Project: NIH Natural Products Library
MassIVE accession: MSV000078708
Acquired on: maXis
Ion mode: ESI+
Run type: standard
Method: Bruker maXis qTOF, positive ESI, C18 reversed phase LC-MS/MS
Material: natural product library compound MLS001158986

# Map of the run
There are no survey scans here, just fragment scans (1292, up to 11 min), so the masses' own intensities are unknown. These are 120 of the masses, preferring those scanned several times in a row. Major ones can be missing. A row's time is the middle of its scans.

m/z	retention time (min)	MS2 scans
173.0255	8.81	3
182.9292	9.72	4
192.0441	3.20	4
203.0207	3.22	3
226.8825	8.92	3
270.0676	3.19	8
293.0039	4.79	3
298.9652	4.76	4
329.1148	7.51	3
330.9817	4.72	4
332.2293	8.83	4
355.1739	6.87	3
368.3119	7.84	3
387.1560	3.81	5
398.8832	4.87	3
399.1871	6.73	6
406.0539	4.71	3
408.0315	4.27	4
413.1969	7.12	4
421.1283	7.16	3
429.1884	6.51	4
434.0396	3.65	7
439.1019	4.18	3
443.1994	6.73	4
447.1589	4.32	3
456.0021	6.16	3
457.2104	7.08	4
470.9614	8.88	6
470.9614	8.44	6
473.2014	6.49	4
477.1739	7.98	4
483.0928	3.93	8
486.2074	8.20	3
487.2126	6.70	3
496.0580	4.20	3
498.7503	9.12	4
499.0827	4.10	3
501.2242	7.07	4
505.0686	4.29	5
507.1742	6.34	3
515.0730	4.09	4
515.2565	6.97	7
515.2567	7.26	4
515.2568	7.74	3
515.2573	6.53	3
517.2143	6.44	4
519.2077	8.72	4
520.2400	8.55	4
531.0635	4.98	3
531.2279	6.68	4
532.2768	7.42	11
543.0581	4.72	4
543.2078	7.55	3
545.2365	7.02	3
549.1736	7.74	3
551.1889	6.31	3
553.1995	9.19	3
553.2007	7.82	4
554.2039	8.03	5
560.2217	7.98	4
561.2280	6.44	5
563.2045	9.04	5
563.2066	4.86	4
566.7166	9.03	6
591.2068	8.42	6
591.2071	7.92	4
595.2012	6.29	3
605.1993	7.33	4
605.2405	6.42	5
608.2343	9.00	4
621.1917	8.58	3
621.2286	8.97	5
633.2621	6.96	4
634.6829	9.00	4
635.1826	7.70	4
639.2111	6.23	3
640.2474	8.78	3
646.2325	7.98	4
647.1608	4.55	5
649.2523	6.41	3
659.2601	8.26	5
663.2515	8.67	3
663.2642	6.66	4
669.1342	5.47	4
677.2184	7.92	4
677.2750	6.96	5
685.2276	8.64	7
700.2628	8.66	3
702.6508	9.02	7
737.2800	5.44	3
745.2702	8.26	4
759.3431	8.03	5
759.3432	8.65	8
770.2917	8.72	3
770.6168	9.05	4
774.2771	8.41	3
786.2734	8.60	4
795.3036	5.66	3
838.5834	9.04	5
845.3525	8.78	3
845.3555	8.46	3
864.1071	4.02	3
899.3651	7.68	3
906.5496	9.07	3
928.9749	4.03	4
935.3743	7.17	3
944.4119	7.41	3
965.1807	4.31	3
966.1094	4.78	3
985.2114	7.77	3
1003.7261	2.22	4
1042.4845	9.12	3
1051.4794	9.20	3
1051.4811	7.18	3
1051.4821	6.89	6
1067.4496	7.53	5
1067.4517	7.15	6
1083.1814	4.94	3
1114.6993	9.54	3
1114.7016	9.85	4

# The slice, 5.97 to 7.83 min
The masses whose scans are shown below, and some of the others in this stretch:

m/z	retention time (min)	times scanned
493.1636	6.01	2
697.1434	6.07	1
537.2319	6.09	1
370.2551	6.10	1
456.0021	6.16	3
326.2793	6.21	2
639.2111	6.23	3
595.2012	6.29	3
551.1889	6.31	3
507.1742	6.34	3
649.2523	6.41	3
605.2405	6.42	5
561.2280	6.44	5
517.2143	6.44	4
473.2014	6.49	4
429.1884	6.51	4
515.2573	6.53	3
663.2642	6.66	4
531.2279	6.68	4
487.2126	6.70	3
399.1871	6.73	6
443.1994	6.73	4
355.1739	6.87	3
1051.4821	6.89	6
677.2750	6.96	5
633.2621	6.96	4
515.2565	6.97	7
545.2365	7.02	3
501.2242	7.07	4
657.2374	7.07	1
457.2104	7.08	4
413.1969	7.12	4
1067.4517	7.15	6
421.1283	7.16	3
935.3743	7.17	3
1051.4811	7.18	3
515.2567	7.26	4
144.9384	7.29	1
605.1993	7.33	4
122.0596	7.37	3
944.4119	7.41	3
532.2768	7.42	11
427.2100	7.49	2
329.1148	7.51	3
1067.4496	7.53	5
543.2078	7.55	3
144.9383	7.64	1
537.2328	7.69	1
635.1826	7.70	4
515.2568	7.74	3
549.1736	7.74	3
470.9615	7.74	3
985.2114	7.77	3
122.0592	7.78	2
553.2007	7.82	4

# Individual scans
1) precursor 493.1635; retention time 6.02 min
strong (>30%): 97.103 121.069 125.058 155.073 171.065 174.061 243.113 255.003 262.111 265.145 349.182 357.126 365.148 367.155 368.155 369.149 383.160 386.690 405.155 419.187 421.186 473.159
Mass differences fit HF to 473.159. Low-mass fragments fit 97.103 C7H13+.

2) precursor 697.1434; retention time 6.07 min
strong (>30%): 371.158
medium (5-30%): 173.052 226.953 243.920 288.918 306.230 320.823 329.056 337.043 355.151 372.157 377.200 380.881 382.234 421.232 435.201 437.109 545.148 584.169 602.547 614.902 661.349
Candidate ion formulas, none certain: C30H35O15P2+, score 0.09.

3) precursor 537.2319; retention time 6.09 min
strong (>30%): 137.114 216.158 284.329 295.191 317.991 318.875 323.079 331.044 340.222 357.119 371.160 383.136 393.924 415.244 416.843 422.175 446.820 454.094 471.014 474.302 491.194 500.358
Mass differences fit C2H6O to 491.194.

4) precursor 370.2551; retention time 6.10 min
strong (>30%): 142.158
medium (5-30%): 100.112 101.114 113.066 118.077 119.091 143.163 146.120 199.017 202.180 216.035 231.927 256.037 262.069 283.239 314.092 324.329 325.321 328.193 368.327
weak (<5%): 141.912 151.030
Low-mass fragments fit 142.158 C9H20N+, 100.112 C6H14N+.

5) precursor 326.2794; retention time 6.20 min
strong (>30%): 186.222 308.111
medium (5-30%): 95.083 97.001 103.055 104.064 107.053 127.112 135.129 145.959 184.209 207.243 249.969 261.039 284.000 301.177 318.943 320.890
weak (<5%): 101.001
Ion formula probably C21H37NNa+. This ion alone may not settle the call.

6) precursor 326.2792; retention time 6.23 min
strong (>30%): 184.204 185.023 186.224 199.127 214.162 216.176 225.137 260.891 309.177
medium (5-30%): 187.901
Ion formula probably C21H37NNa+. This ion alone may not settle the call.

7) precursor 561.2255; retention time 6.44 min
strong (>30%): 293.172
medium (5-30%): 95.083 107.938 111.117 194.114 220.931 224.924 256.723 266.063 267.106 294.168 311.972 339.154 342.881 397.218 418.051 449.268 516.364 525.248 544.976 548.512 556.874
Mass differences fit HCl to 525.248. Low-mass fragments fit 111.117 C8H15+.

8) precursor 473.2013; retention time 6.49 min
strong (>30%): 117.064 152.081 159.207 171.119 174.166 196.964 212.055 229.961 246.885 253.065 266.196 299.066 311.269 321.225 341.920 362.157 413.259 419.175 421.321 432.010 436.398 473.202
Mass differences fit 3 H2O to 419.175. Low-mass fragments fit 117.064 C4H9N2O2+.

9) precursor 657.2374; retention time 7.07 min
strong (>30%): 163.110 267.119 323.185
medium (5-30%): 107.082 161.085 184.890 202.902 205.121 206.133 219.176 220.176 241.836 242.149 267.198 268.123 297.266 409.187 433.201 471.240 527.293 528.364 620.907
Ion formula probably C30H41O16+.
Peak formulas, by exact mass:
- 433.201 = C27H29O5+
- 409.187 = C21H29O8+
- 323.185 = C18H27O5+
- 267.198 = C16H27O3+
- 267.119 = C21H15+
- 219.176 = C15H23O+
- 205.121 = C13H17O2+

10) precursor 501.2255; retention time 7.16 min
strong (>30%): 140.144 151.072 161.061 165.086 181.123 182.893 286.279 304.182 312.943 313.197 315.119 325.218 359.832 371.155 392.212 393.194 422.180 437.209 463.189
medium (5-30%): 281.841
Mass differences fit CH2O2 + H2O to 437.209. Low-mass fragments fit 140.144 C9H18N+.

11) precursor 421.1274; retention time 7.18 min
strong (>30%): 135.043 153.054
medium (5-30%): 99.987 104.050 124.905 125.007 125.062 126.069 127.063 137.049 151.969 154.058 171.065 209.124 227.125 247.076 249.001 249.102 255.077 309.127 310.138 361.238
Candidate ion formulas, none certain: C16H25N2O9S+, score 0.09.

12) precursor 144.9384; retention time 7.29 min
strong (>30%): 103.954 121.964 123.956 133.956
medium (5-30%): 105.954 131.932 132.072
Likely inorganic or metal-containing ion. A better scan would help confirm this.

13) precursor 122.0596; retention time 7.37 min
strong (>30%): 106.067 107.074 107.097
Ion formula probably C7H8NO+. Some main peaks are unassigned, so the spectrum may be mixed.

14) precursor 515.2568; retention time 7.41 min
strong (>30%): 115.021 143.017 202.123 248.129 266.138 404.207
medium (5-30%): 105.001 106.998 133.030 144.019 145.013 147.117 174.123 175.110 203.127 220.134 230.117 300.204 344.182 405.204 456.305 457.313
Candidate ion formulas, none certain: C28H39N2O5S+, score 0.09.

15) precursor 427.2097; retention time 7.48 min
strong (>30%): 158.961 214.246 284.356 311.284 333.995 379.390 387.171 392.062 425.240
Ion formula probably C25H31O6+.

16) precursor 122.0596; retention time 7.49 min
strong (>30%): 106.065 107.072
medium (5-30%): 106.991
Ion formula probably C7H8NO+.

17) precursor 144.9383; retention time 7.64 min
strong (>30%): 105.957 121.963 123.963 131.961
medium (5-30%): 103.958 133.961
Likely inorganic or metal-containing ion.

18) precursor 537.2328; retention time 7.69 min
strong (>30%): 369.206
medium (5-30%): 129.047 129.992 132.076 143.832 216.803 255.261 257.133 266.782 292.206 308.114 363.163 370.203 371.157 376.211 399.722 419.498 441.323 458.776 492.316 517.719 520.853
Candidate ion formulas, none certain: C27H37O11+, score 0.18.

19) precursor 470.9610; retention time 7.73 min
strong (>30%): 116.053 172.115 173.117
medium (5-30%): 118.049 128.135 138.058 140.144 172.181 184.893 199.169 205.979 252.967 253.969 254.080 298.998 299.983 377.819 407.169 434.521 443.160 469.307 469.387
Low-mass fragments fit 172.181 C9H22N3+, 140.144 C9H18N+, 118.049 C4H8NO3+.

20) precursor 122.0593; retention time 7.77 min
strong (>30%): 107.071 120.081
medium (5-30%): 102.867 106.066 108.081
Ion formula probably C7H8NO+. A better scan would help confirm this. Some main peaks are unassigned, so the spectrum may be mixed.

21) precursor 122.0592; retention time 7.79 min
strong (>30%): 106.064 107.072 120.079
Ion formula probably C7H8NO+.

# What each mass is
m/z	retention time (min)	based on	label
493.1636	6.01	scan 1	no label
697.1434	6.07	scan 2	no label
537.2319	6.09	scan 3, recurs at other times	no label (perhaps background, or a peak's tail)
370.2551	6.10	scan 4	no label
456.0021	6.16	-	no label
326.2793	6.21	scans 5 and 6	tentatively C21H37NNa+
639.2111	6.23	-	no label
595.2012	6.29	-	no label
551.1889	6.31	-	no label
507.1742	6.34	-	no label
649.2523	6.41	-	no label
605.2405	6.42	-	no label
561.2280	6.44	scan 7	no label
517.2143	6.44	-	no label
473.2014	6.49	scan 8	no label
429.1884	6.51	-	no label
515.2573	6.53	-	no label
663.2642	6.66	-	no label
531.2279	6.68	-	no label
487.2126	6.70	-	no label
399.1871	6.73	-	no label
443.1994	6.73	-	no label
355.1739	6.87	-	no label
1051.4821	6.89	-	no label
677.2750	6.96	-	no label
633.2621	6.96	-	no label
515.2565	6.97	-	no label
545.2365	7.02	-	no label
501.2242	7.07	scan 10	no label
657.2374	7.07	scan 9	tentatively C30H41O16+
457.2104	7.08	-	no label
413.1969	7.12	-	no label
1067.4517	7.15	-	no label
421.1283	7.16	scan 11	no label
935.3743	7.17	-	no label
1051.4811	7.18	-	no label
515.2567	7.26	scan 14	no label
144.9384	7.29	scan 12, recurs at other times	probably an inorganic or metal-containing ion (perhaps background, or a peak's tail)
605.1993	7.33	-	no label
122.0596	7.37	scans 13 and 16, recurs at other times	tentatively C7H8NO+ (the spectrum may be mixed) (perhaps background, or a peak's tail)
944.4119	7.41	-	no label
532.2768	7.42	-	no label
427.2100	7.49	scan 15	tentatively C25H31O6+
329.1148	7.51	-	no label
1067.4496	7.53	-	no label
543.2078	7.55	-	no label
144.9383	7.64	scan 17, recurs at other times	probably an inorganic or metal-containing ion (perhaps background, or a peak's tail)
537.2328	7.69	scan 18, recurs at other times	no label (perhaps background, or a peak's tail)
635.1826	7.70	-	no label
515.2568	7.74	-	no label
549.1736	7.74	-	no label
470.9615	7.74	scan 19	no label
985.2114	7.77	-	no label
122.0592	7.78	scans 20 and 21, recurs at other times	tentatively C7H8NO+ (the spectrum may be mixed) (perhaps background, or a peak's tail)
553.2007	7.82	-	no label